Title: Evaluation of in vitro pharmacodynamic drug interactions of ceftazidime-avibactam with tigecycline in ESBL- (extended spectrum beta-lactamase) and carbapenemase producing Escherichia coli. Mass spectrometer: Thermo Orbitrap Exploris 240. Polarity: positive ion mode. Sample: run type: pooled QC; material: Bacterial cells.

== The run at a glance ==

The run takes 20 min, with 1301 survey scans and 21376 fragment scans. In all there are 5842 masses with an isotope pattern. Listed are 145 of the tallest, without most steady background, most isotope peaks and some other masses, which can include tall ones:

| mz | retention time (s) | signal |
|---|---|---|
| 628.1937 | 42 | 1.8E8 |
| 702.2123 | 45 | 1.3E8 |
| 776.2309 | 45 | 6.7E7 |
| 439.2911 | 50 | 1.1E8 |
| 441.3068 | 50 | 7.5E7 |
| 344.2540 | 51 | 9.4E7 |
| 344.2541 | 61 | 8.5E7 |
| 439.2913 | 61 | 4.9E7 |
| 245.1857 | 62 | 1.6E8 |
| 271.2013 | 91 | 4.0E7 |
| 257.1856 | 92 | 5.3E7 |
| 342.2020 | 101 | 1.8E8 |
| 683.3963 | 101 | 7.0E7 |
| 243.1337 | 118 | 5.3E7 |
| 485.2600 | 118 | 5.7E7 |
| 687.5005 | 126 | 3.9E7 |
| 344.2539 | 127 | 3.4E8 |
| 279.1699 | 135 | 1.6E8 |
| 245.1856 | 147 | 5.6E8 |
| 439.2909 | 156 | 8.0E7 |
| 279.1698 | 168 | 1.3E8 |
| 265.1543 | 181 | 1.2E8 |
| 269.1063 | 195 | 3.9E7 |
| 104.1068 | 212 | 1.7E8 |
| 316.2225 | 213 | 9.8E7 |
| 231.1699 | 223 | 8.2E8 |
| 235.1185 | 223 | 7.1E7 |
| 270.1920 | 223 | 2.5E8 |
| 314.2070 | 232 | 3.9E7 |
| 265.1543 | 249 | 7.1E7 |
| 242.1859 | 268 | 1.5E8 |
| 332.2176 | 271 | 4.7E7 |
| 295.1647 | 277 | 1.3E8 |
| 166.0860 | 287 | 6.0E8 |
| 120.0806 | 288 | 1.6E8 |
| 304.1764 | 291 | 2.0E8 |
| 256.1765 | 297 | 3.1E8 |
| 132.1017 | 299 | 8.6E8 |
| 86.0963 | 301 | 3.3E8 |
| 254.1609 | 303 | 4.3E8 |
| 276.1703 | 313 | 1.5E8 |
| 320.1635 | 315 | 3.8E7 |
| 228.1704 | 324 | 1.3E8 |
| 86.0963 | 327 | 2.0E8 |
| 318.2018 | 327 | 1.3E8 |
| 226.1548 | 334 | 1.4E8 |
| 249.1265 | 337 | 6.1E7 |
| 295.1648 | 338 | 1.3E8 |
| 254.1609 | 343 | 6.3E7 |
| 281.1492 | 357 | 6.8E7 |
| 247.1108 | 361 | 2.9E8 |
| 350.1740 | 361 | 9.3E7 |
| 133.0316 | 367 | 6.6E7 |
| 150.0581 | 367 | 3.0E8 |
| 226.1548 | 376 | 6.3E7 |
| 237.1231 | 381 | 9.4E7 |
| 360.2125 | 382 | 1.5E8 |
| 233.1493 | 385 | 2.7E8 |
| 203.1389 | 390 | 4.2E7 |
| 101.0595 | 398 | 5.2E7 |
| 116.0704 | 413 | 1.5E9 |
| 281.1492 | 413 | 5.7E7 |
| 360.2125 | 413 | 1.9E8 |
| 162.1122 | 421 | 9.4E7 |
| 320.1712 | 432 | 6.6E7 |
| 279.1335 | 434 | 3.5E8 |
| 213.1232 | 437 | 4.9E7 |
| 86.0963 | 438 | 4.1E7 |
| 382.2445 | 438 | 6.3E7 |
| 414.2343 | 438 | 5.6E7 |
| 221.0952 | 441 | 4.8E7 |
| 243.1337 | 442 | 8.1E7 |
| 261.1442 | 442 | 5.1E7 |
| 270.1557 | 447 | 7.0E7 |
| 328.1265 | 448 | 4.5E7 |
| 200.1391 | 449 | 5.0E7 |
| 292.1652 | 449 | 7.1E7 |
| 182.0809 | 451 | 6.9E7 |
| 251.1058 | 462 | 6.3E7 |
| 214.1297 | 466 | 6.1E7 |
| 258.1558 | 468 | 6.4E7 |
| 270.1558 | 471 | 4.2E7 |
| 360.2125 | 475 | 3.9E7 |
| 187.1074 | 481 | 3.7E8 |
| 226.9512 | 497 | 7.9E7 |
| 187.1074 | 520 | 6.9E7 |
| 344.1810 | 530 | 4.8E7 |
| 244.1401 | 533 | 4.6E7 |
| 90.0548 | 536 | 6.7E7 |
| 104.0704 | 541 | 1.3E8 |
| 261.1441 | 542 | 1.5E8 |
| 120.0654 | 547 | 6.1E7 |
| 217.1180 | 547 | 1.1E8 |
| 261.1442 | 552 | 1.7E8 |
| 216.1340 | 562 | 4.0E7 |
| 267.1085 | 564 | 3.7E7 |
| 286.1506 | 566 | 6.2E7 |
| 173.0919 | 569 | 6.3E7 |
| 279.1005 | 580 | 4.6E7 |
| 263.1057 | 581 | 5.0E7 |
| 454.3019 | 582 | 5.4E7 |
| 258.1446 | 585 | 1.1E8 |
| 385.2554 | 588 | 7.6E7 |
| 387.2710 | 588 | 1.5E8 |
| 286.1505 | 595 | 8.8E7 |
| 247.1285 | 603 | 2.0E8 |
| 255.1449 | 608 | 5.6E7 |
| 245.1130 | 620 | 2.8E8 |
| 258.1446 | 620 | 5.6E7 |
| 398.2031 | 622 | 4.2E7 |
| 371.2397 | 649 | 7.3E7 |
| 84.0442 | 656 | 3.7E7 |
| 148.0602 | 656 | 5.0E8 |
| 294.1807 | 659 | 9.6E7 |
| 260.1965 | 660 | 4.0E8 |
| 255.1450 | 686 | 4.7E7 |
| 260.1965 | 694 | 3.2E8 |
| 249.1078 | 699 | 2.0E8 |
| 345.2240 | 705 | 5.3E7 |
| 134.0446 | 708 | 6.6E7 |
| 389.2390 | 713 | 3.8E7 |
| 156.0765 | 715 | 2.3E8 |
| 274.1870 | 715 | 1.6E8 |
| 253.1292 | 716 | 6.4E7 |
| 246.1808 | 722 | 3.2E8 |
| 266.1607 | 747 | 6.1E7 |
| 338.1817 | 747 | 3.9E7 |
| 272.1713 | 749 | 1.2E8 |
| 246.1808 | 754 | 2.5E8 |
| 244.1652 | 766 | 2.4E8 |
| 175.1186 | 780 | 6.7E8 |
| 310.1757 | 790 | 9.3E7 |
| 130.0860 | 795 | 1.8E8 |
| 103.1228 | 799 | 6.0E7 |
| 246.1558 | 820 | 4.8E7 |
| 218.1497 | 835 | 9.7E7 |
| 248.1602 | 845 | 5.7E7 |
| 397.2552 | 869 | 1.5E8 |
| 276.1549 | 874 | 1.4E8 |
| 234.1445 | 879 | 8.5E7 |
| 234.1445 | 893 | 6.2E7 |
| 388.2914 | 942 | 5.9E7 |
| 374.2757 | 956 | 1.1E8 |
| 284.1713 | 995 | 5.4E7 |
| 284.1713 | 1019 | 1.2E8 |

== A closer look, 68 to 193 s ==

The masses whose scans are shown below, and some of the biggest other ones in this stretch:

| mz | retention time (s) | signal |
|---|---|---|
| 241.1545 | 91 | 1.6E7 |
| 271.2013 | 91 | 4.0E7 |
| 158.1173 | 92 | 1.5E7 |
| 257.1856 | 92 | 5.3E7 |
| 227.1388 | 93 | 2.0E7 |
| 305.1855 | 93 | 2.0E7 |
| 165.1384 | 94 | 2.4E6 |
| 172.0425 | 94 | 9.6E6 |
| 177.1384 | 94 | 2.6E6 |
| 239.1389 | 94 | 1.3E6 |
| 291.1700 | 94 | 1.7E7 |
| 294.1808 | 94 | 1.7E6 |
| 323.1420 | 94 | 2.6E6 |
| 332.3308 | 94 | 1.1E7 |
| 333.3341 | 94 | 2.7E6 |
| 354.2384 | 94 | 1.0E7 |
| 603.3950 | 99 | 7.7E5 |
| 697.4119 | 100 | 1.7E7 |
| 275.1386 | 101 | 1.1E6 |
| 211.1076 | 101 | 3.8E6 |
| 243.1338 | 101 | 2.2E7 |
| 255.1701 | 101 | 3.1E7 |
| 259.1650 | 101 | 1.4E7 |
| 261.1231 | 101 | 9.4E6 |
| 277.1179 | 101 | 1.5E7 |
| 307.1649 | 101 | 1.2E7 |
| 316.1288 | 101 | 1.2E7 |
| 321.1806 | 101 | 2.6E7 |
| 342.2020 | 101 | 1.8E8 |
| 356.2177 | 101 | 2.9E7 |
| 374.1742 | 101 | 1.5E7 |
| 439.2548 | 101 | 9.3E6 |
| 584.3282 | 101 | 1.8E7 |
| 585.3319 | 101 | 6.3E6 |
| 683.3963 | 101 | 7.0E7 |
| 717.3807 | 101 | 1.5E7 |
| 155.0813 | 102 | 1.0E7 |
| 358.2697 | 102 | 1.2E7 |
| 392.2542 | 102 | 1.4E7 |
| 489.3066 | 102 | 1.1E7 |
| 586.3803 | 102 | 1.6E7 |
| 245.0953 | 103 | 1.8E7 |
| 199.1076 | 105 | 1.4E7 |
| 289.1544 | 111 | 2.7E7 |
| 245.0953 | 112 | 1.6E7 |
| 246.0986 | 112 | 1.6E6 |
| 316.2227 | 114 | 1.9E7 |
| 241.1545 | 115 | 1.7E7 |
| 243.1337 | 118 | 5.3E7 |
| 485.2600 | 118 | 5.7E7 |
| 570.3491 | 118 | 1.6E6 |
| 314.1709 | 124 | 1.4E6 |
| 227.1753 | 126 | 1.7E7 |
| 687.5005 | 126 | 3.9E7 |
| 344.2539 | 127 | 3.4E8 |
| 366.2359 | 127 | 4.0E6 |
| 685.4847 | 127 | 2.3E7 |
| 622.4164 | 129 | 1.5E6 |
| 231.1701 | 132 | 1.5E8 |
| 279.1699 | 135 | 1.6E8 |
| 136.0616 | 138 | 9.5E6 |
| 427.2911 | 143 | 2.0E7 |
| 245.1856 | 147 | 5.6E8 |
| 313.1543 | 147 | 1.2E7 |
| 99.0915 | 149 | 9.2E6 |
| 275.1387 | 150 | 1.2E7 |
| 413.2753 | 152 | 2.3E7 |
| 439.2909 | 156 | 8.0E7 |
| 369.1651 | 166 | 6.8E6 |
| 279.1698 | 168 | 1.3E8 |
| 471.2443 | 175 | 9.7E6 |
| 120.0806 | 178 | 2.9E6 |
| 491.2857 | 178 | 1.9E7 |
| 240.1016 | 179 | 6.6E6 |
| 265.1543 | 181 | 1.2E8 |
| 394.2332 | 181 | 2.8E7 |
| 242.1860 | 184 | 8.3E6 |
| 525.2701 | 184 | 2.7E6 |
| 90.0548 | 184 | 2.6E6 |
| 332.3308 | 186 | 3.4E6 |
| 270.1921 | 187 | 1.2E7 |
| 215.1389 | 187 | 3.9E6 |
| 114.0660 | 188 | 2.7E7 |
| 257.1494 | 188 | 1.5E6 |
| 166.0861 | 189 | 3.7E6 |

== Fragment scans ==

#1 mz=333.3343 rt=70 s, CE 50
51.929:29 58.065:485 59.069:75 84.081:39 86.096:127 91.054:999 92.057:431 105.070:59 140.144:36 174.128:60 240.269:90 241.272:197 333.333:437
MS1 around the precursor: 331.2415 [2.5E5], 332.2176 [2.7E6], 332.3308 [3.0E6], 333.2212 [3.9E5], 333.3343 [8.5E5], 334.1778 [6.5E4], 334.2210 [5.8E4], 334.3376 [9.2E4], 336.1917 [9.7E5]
[M]+ of C23H42N; probably Benzyl-dimethyl-tetradecylammonium, CCCCCCCCCCCCCC[N+](C)(C)Cc1ccccc1 or a near isomer. (p = 0.89) Class: Benzene and substituted derivatives. The selected precursor is its M+1 isotope peak.

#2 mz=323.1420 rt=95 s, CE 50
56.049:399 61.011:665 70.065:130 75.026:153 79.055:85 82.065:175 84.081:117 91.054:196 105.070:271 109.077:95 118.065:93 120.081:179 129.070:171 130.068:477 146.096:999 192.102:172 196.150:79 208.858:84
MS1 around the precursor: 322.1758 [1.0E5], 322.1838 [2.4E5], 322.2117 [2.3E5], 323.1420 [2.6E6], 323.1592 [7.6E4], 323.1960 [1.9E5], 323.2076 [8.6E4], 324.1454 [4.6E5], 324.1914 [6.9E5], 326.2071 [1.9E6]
Likely formula C16H22N2O3S ([M+H]+, ion C16H23N2O3S+). (p = 0.76). Class: Carboxylic acids and derivatives.
Peak formulas, by exact mass:
  56.049 = C3H6N+
  61.011 = C2H5S+
  70.065 = C4H8N+
  75.026 = C3H7S+
  79.055 = C6H7+
  82.065 = C5H8N+
  84.081 = C5H10N+
  91.054 = C7H7+
  105.070 = C8H9+
  109.077 = C6H9N2+
  118.065 = C8H8N+
  120.081 = C8H10N+
  129.070 = C10H9+
  130.068 = C6H12NS+
  146.096 = C10H12N+
  192.102 = C11H14NO2+

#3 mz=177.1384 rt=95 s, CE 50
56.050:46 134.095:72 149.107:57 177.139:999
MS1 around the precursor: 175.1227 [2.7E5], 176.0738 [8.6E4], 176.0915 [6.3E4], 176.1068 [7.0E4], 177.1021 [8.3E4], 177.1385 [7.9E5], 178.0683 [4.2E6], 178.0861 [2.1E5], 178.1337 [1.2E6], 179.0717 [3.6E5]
Likely formula C11H16N2 ([M+H]+, ion C11H17N2+). (p = 0.77).
Ranked candidates for C11H16N2 [M+H]+:
  1-(3-Methylphenyl)piperazine, Cc1cccc(N2CCNCC2)c1, p=0.28
  12-methyl-1,4-diazabicyclo[5.5.0]dodeca-7,8,11-triene, CC1=CCC=C=C2CCNCCN21, p=0.06
  1-methyl-4-(pyrrol-1-ylmethyl)-3,6-dihydro-2H-pyridine, CN1CC=C(Cn2cccc2)CC1, p=0.05
  other, p=0.61
Peak formulas, by exact mass:
  56.050 = C3H6N+
  149.107 = C9H13N2+
  177.139 = C11H17N2+ precursor

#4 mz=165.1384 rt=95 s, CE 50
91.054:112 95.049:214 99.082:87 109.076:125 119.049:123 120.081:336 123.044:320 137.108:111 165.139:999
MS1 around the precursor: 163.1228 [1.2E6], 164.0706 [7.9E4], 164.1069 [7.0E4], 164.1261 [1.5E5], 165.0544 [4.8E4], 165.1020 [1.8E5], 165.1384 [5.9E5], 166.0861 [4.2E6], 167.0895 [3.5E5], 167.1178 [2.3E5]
Best ion formula, uncertain: C10H17N2+.

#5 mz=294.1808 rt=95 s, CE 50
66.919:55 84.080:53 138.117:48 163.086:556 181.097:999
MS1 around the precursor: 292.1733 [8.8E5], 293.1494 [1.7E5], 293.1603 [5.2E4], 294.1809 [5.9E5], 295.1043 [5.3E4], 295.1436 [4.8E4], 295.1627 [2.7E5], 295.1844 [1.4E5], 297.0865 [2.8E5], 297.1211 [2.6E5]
Likely formula C15H23N3O3 ([M+H]+, ion C15H24N3O3+). (p = 0.86). Class: Carboxylic acids and derivatives.
Peak formulas, by exact mass:
  84.080 = C5H10N+
  163.086 = C9H11N2O+
  181.097 = C9H13N2O2+

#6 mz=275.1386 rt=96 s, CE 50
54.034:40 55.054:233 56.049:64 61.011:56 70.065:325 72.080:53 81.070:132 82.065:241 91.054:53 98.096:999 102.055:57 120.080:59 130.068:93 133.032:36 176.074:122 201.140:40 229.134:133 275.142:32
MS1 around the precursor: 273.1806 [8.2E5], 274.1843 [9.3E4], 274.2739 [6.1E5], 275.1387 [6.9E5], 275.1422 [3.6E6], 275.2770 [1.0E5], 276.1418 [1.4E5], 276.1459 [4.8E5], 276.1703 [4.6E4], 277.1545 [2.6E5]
Likely formula C15H18N2O3 ([M+H]+, ion C15H19N2O3+). This scan alone may not settle the call. (p = 0.91) The spectrum may be mixed.
Peak formulas, by exact mass:
  55.054 = C4H7+
  56.049 = C3H6N+
  70.065 = C4H8N+
  72.080 = C4H10N+
  81.070 = C6H9+
  82.065 = C5H8N+
  91.054 = C7H7+
  98.096 = C6H12N+
  102.055 = C4H8NO2+
  120.080 = C8H10N+
  229.134 = C14H17N2O+

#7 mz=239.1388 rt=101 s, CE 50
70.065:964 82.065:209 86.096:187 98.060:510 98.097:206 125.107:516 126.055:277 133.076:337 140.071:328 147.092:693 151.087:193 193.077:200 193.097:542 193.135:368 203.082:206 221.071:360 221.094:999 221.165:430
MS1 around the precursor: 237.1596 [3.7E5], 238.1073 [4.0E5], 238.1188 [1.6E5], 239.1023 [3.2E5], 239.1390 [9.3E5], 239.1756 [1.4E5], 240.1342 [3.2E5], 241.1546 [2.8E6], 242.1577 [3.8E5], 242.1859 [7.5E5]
Ion formula C12H19N2O3+; adduct and structure open. This scan alone may not settle the call. (p = 0.97).
Ranked candidates for C12H20N2O4 [M+H-H2O]+:
  CCC(C)C(NC(=O)C1CCCN1C=O)C(=O)O (in silico), p=0.05
  CCC(C)C(NC(=O)CN1CCCC1=O)C(=O)O, p=0.05
  CC(C)CC(NC(=O)C1CCCN1C=O)C(=O)O (in silico), p=0.03
  other, p=0.87
Peak formulas, by exact mass:
  70.065 = C4H8N+
  82.065 = C5H8N+
  86.096 = C5H12N+
  98.060 = C5H8NO+
  98.097 = C6H12N+
  125.107 = C7H13N2+
  126.055 = C6H8NO2+
  133.076 = C8H9N2+
  140.071 = C7H10NO2+
  147.092 = C9H11N2+
  151.087 = C8H11N2O+
  193.097 = C10H13N2O2+

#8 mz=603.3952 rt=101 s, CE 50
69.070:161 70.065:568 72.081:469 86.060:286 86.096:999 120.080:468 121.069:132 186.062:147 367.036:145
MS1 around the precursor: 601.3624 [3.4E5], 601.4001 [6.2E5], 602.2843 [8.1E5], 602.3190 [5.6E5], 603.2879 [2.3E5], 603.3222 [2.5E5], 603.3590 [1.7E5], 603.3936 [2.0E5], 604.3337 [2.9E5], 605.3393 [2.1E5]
Low-mass fragments fit 120.080 C8H10N+, 86.096 C5H12N+, 86.060 C4H8NO+, 72.081 C4H10N+, 70.065 C4H8N+, 69.070 C5H9+. Commonly read as 120.080 (phenylalanine immonium), 86.096 (leucine or isoleucine immonium), 70.065 (proline immonium), though other structures fit. The spectrum may be mixed.

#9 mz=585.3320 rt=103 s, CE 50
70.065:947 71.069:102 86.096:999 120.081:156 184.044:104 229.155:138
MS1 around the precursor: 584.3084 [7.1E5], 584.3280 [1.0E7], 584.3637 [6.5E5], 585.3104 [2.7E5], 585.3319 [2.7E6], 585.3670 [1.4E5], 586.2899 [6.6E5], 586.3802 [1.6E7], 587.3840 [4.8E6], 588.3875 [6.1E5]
Low-mass fragments fit 120.081 C8H10N+, 86.096 C5H12N+, 70.065 C4H8N+. Commonly read as 120.081 (phenylalanine immonium), 86.096 (leucine or isoleucine immonium), 70.065 (proline immonium), though other structures fit.

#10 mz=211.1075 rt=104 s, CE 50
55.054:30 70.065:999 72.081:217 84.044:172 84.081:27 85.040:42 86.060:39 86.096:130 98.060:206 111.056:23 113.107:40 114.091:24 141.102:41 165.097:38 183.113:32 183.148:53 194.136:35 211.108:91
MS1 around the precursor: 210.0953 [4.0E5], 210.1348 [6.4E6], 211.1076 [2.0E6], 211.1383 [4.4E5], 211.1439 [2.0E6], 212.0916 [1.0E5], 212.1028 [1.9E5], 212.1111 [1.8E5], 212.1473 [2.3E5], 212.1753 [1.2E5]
[M+H]+ of C10H14N2O3; a weak lead is Cyclic-Pro-hyp, O=C1C2CC(O)CN2C(=O)C2CCCN12 or something close to it. (p = 0.53) Class: Carboxylic acids and derivatives. The spectrum may be mixed.
Peak formulas, by exact mass:
  70.065 = C4H8N+
  72.081 = C4H10N+
  84.044 = C4H6NO+
  85.040 = C3H5N2O+
  86.096 = C5H12N+
  98.060 = C5H8NO+
  113.107 = C6H13N2+
  141.102 = C7H13N2O+
  211.108 = C10H15N2O3+ precursor

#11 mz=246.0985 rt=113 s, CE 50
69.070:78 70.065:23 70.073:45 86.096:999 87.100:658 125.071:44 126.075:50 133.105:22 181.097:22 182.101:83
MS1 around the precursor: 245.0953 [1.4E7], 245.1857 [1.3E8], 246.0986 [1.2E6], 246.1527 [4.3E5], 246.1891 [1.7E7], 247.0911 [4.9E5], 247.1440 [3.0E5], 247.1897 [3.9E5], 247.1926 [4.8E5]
Likely formula C10H16N2O3S ([M+H]+, ion C10H17N2O3S+). (p = 0.71) Class: Carboxylic acids and derivatives. The selected precursor is its M+1 isotope peak. The spectrum may be mixed.

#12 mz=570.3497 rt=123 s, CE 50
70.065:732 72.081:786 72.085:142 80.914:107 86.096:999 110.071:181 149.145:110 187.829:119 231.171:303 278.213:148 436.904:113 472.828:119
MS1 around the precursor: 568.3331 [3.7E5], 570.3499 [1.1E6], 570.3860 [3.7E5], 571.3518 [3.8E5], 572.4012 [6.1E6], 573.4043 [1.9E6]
Best ion formula, uncertain: C27H48N5O8+. (p = 0.54).
Peak formulas, by exact mass:
  70.065 = C4H8N+
  72.081 = C4H10N+
  86.096 = C5H12N+
  110.071 = C5H8N3+

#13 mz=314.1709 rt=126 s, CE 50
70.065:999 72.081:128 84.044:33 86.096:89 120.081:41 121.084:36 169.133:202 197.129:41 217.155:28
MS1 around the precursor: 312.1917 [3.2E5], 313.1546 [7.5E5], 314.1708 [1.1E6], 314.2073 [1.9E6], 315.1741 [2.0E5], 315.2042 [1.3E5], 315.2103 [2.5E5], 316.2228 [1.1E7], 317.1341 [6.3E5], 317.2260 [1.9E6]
Best ion formula, uncertain: C14H24N3O5+. (p = 0.68) The spectrum may be mixed.
Peak formulas, by exact mass:
  70.065 = C4H8N+
  72.081 = C4H10N+
  86.096 = C5H12N+
  120.081 = C8H10N+
  169.133 = C9H17N2O+
  197.129 = C10H17N2O2+

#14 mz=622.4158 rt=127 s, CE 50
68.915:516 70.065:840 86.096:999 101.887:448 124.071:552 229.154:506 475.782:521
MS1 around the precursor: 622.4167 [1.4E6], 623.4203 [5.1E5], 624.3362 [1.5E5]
Best ion formula, uncertain: C32H56N5O7+. This scan alone may not settle the call. (p = 0.70).
Peak formulas, by exact mass:
  70.065 = C4H8N+
  86.096 = C5H12N+
  229.154 = C11H21N2O3+

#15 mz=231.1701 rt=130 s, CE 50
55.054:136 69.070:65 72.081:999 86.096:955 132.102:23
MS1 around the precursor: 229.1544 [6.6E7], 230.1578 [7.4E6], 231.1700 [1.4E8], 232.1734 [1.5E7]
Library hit: ValylIsoleucine; C11H22N2O3; [M+H]+; CCC(C)C(NC(=O)C(N)C(C)C)C(=O)O. Ambiguous: Leucylvaline (CC(C)CC(N)C(=O)NC(C(=O)O)C(C)C) fits too. Belongs to Organic acids and derivatives / Carboxylic acids and derivatives.
Peak formulas, by exact mass:
  55.054 = C4H7+
  72.081 = C4H10N+
  86.096 = C5H12N+
  132.102 = C6H14NO2+

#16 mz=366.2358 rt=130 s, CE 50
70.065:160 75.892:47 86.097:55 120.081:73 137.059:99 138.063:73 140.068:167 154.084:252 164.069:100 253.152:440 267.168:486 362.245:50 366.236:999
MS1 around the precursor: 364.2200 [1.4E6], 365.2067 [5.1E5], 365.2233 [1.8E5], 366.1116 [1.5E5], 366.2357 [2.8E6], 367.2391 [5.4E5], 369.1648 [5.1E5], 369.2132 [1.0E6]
Likely formula C17H33N3O4 ([M+Na]+, ion C17H33N3NaO4+). (p = 0.98).
Peak formulas, by exact mass:
  70.065 = C4H8N+
  86.097 = C5H12N+
  120.081 = C8H10N+
  137.059 = C8H9O2+
  138.063 = C4H9N3NaO+
  140.068 = C5H11NNaO2+
  154.084 = C6H13NNaO2+
  164.069 = C7H11NNaO2+
  253.152 = C11H22N2NaO3+
  267.168 = C12H24N2NaO3+
  366.236 = C17H33N3NaO4+ precursor

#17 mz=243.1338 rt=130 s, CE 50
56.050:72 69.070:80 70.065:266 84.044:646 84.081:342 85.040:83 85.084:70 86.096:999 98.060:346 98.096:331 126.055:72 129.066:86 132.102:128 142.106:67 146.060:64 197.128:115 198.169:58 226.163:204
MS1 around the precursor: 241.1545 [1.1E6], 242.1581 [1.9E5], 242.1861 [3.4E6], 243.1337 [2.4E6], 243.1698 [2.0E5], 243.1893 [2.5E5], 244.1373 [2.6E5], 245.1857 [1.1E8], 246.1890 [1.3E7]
Likely formula C11H18N2O4 ([M+H]+, ion C11H19N2O4+). (p = 0.75). Class: Carboxylic acids and derivatives.
Peak formulas, by exact mass:
  56.050 = C3H6N+
  69.070 = C5H9+
  70.065 = C4H8N+
  84.044 = C4H6NO+
  84.081 = C5H10N+
  85.040 = C3H5N2O+
  86.096 = C5H12N+
  98.060 = C5H8NO+
  98.096 = C6H12N+
  126.055 = C6H8NO2+
  129.066 = C5H9N2O2+
  132.102 = C6H14NO2+
  146.060 = C9H8NO+
  197.128 = C10H17N2O2+

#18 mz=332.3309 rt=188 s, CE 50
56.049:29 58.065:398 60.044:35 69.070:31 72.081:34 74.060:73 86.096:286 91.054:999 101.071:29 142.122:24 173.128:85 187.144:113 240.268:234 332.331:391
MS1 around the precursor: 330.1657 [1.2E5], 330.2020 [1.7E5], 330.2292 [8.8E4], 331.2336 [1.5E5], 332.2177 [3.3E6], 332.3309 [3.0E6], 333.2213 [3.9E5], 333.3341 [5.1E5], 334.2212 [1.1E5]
[M]+ of C23H42N: Benzyl-dimethyl-tetradecylammonium, CCCCCCCCCCCCCC[N+](C)(C)Cc1ccccc1, or an isomer much like it. (p = 0.92). Class: Benzene and substituted derivatives.
Peak formulas, by exact mass:
  58.065 = C3H8N+
  86.096 = C5H12N+
  91.054 = C7H7+
  240.268 = C16H34N+
  332.331 = C23H42N+ precursor

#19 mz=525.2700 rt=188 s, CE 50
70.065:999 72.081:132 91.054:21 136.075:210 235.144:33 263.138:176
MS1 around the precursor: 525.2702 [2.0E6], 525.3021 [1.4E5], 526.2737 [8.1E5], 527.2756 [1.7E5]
Ion formula C28H37N4O6+; adduct and structure open. (p = 0.97). Class: Carboxylic acids and derivatives.
Ranked candidates:
  CC(C)C(NC(=O)C(N)Cc1ccc(O)cc1)C(=O)N1CCCC1C(=O)NC(Cc1ccccc1)C(=O)O as [M+H]+ (in silico), p=0.08
  Prolylyphenylalanine, O=C(O)C(Cc1ccccc1)NC(=O)C1CCCN1 as [2M+H]+, p=0.04
  other, p=0.88
Peak formulas, by exact mass:
  70.065 = C4H8N+
  72.081 = C4H10N+
  136.075 = C8H10NO+
  263.138 = C14H19N2O3+

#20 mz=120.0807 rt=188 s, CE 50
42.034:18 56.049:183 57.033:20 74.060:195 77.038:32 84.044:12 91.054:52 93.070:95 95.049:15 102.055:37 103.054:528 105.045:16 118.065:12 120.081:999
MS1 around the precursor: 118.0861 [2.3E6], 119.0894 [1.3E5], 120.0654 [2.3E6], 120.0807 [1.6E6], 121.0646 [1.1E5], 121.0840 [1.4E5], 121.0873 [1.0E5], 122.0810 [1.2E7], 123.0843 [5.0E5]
Ion formula C8H10N+; adduct and structure open. Possibly formed in the source. (p = 1.00).
Peak formulas, by exact mass:
  56.049 = C3H6N+
  77.038 = C6H5+
  91.054 = C7H7+
  93.070 = C7H9+
  103.054 = C8H7+
  120.081 = C8H10N+ precursor

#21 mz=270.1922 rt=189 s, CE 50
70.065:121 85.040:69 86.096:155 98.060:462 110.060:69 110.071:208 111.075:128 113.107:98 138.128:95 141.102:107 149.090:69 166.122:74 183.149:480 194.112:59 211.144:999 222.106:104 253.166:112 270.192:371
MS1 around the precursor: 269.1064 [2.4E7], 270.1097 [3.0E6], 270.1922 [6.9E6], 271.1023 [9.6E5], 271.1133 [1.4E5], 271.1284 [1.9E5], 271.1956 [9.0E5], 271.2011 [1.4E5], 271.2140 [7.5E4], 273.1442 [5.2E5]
Likely formula C12H23N5O2 ([M+H]+, ion C12H24N5O2+). (p = 0.96). Class: Carboxylic acids and derivatives.
Ranked candidates for C12H23N5O2 [M+H]+:
  cyclo(L-Leu-Arg), CC(C)CC1NC(=O)C(CCCNC(=N)N)NC1=O, p=0.44
  CCC(C)C1NC(=O)C(CCCNC(=N)N)NC1=O (in silico), p=0.07
  other, p=0.49
Peak formulas, by exact mass:
  70.065 = C4H8N+
  85.040 = C3H5N2O+
  86.096 = C5H12N+
  98.060 = C5H8NO+
  110.060 = C6H8NO+
  110.071 = C5H8N3+
  113.107 = C6H13N2+
  138.128 = C9H16N+
  141.102 = C7H13N2O+
  166.122 = C10H16NO+
  183.149 = C10H19N2O+
  211.144 = C11H19N2O2+
  253.166 = C12H21N4O2+
  270.192 = C12H24N5O2+ precursor

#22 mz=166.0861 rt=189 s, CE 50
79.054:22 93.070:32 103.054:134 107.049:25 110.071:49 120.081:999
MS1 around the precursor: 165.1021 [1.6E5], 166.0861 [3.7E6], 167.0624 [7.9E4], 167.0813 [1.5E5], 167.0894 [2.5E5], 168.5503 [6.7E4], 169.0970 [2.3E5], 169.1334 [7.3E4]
[M+H]+, C9H11NO2, NC(Cc1ccccc1)C(=O)O, Phenylalanine [level 2]. Belongs to Organic acids and derivatives > Carboxylic acids and derivatives.
Peak formulas, by exact mass:
  79.054 = C6H7+
  93.070 = C7H9+
  103.054 = C8H7+
  107.049 = C7H7O+
  120.081 = C8H10N+

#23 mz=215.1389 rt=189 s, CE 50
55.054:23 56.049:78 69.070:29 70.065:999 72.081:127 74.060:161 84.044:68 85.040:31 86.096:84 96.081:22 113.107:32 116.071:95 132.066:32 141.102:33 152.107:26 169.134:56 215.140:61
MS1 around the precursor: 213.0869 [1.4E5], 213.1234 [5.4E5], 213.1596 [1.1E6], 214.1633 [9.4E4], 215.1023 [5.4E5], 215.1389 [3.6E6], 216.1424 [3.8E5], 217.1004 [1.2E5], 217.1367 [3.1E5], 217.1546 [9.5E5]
Tentative: H-Pro-Val-OH (C10H18N2O3, [M+H]+), CC(C)C(NC(=O)C1CCCN1)C(=O)O, or a close isomer. Compound class: Organic acids and derivatives > Carboxylic acids and derivatives.
Peak formulas, by exact mass:
  55.054 = C4H7+
  69.070 = C5H9+
  70.065 = C4H8N+
  72.081 = C4H10N+
  74.060 = C3H8NO+
  84.044 = C4H6NO+
  86.096 = C5H12N+
  116.071 = C5H10NO2+
  169.134 = C9H17N2O+
  215.140 = C10H19N2O3+ precursor

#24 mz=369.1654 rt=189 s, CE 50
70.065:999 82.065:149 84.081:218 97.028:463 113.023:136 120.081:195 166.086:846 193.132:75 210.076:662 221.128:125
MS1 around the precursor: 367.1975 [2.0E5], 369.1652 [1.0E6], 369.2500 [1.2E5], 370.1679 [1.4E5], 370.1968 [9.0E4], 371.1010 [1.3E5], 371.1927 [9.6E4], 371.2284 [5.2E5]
Likely formula C17H24N2O7 ([M+H]+, ion C17H25N2O7+). (p = 0.91). Class: Carboxylic acids and derivatives.
Peak formulas, by exact mass:
  70.065 = C4H8N+
  82.065 = C5H8N+
  84.081 = C5H10N+
  97.028 = C5H5O2+
  113.023 = C5H5O3+
  120.081 = C8H10N+
  166.086 = C9H12NO2+
  210.076 = C10H12NO4+
  221.128 = C12H17N2O2+

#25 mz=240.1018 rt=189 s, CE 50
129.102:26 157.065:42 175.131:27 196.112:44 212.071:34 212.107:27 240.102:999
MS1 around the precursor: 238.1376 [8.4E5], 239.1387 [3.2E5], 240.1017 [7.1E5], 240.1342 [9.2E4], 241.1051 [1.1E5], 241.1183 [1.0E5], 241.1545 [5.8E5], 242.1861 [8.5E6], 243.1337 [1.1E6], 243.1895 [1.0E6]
Best ion formula, uncertain: C15H14NO2+. (p = 0.80).
Peak formulas, by exact mass:
  157.065 = C11H9O+
  196.112 = C14H14N+
  212.071 = C13H10NO2+
  212.107 = C14H14NO+
  240.102 = C15H14NO2+ precursor

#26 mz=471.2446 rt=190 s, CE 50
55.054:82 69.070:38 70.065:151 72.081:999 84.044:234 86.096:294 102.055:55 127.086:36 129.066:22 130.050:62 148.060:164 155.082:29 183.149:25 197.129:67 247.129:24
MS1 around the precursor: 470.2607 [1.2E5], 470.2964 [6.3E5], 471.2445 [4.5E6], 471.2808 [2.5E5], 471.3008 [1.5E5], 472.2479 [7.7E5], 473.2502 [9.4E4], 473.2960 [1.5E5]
Ion formula C21H35N4O8+; adduct and structure open. (p = 0.90).
Peak formulas, by exact mass:
  55.054 = C4H7+
  70.065 = C4H8N+
  72.081 = C4H10N+
  84.044 = C4H6NO+
  86.096 = C5H12N+
  102.055 = C4H8NO2+
  130.050 = C5H8NO3+
  148.060 = C5H10NO4+
  197.129 = C10H17N2O2+

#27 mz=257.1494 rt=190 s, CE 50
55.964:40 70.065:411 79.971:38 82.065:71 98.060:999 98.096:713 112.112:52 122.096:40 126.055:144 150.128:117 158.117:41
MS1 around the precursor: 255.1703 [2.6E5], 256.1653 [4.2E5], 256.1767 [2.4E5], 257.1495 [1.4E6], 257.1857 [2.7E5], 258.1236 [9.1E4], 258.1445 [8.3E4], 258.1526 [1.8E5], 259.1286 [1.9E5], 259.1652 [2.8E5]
Ion formula C12H21N2O4+; adduct and structure open. (p = 0.90).
Ranked candidates for C12H20N2O4 [M+H]+:
  CCC(C)C(NC(=O)C1CCCN1C=O)C(=O)O (in silico), p=0.06
  CC(C)CC(NC(=O)C1CCCN1C=O)C(=O)O (in silico), p=0.04
  other, p=0.90
Peak formulas, by exact mass:
  70.065 = C4H8N+
  82.065 = C5H8N+
  98.060 = C5H8NO+
  98.096 = C6H12N+
  112.112 = C7H14N+
  126.055 = C6H8NO2+
  150.128 = C10H16N+
  158.117 = C8H16NO2+

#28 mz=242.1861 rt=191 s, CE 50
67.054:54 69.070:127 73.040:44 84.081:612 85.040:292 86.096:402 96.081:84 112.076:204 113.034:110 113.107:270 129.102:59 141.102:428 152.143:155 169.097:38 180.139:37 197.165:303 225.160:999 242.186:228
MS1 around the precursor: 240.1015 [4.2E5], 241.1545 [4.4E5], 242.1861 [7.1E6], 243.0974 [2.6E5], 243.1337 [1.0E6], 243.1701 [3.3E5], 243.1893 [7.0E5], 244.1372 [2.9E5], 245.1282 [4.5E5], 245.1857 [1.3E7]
Likely formula C12H23N3O2 ([M+H]+, ion C12H24N3O2+). (p = 0.74).
Ranked candidates for C12H23N3O2 [M+H]+:
  3-(4-aminobutyl)-6-(2-methylpropyl)piperazine-2,5-dione, CC(C)CC1NC(=O)C(CCCCN)NC1=O, p=0.34
  3-(4-aminobutyl)-6-[(2S)-butan-2-yl]piperazine-2,5-dione, CCC(C)C1NC(=O)C(CCCCN)NC1=O (in silico), p=0.12
  other, p=0.54
Peak formulas, by exact mass:
  67.054 = C5H7+
  69.070 = C5H9+
  73.040 = C2H5N2O+
  84.081 = C5H10N+
  85.040 = C3H5N2O+
  86.096 = C5H12N+
  96.081 = C6H10N+
  112.076 = C6H10NO+
  113.034 = C4H5N2O2+
  113.107 = C6H13N2+
  129.102 = C6H13N2O+
  141.102 = C7H13N2O+
  152.143 = C10H18N+
  197.165 = C11H21N2O+
  225.160 = C12H21N2O2+
  242.186 = C12H24N3O2+ precursor

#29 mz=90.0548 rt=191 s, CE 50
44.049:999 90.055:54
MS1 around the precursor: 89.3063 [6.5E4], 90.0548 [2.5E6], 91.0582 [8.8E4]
Ion formula C3H8NO2+; adduct and structure open. Possibly formed in the source. (p = 1.00).
Peak formulas, by exact mass:
  44.049 = C2H6N+
  90.055 = C3H8NO2+ precursor

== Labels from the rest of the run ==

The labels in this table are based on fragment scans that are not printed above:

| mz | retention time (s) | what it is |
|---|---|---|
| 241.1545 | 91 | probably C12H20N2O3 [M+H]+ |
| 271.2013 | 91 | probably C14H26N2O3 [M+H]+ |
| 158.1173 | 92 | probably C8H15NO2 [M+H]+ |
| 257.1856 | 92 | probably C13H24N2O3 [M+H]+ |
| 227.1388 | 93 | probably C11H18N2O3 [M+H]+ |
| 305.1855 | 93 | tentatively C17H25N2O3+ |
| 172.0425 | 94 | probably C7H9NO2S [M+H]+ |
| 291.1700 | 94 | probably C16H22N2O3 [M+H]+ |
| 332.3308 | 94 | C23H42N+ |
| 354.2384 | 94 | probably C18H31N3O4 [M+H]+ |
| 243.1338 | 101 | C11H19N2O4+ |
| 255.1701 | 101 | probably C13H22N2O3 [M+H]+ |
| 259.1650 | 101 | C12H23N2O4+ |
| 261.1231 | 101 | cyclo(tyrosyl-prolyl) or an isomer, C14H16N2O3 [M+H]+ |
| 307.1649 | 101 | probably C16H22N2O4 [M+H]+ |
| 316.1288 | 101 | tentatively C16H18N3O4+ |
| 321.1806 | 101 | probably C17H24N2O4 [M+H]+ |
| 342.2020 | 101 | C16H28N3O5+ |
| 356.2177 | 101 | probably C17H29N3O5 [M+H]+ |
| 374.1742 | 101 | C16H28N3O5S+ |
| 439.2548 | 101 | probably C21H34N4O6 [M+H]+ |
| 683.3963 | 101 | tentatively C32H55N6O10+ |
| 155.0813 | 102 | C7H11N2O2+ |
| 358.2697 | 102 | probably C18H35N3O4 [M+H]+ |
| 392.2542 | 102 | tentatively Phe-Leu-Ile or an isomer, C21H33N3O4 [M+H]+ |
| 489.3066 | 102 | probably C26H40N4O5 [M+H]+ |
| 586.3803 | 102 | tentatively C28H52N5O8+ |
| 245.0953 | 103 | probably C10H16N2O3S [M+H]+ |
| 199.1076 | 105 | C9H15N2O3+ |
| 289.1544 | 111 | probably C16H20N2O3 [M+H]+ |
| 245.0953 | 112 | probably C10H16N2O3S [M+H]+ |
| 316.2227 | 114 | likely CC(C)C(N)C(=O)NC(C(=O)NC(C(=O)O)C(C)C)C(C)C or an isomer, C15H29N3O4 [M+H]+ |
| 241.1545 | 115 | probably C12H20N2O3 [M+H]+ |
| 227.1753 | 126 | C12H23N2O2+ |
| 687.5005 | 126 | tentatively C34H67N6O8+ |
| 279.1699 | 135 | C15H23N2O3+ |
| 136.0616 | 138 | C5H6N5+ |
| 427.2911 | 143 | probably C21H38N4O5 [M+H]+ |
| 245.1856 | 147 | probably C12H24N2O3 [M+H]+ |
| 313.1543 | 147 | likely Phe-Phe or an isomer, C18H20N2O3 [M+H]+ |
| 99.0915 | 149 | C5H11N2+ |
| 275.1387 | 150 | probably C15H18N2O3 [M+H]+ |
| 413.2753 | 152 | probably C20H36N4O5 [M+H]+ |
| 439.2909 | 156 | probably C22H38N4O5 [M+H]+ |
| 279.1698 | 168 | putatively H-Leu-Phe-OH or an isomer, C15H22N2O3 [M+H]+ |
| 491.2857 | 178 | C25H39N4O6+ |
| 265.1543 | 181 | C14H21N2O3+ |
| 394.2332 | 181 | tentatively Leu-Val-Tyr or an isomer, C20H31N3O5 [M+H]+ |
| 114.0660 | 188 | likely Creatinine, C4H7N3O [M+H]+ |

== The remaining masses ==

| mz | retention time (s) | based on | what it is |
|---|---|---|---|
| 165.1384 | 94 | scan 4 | tentatively C10H17N2+ |
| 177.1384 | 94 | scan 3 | probably C11H16N2 [M+H]+ |
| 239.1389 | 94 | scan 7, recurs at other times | probably C12H19N2O3+ (perhaps background, or a peak's tail) |
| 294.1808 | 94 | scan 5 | probably C15H23N3O3 [M+H]+ |
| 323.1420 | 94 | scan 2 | probably C16H22N2O3S [M+H]+ |
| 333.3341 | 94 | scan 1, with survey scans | probably an isotope peak of 332.3308 |
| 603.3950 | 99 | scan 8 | unassigned |
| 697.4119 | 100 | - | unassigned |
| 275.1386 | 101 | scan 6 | probably C15H18N2O3 [M+H]+ (the spectrum may be mixed) |
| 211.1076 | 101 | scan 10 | tentatively Cyclic-Pro-hyp or an isomer, C10H14N2O3 [M+H]+ (the spectrum may be mixed) |
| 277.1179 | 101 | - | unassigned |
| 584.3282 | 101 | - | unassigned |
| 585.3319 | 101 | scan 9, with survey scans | probably an isotope peak of 584.3282 |
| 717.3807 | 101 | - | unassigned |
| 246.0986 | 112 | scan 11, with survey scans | probably an isotope peak of 245.0953 |
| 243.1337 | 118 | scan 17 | probably C11H18N2O4 [M+H]+ |
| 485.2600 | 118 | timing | probably [2M+H]+ of the molecule that gives 243.1337 (C11H18N2O4) |
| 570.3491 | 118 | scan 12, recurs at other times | tentatively C27H48N5O8+ (perhaps background, or a peak's tail) |
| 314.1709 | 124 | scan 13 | tentatively C14H24N3O5+ (the spectrum may be mixed) |
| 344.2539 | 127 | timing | probably [M+H]+ of the molecule that gives 366.2359 (C17H33N3O4) |
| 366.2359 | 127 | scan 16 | probably C17H33N3O4 [M+Na]+ |
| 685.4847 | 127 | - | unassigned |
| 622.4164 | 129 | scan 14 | tentatively C32H56N5O7+ |
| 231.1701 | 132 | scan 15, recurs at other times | putatively ValylIsoleucine or an isomer, C11H22N2O3 [M+H]+ (perhaps background, or a peak's tail) |
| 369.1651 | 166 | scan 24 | probably C17H24N2O7 [M+H]+ |
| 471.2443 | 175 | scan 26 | C21H35N4O8+ |
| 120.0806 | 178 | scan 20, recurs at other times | C8H10N+ (perhaps background, or a peak's tail) |
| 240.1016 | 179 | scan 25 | tentatively C15H14NO2+ |
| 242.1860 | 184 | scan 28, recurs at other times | probably C12H23N3O2 [M+H]+ (perhaps background, or a peak's tail) |
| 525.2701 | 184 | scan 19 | C28H37N4O6+ |
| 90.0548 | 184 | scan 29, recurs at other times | C3H8NO2+ (perhaps background, or a peak's tail) |
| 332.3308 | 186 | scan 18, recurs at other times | Benzyl-dimethyl-tetradecylammonium or an isomer, C23H42N [M]+, usually a lab contaminant (perhaps background, or a peak's tail) |
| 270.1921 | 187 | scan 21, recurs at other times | probably C12H23N5O2 [M+H]+ (perhaps background, or a peak's tail) |
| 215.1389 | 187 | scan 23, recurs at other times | tentatively H-Pro-Val-OH or an isomer, C10H18N2O3 [M+H]+ (perhaps background, or a peak's tail) |
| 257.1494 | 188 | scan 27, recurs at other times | C12H21N2O4+ (perhaps background, or a peak's tail) |
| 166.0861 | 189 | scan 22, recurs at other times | putatively Phenylalanine, C9H11NO2 [M+H]+ (perhaps background, or a peak's tail) |

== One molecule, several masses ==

- At 118 s, 2 masses probably come from one molecule, C11H18N2O4: 243.1337 [M+H]+ and 485.2600 [2M+H]+.
- At 127 s, 2 masses probably come from one molecule, C17H33N3O4: 366.2359 [M+Na]+ and 344.2539 [M+H]+.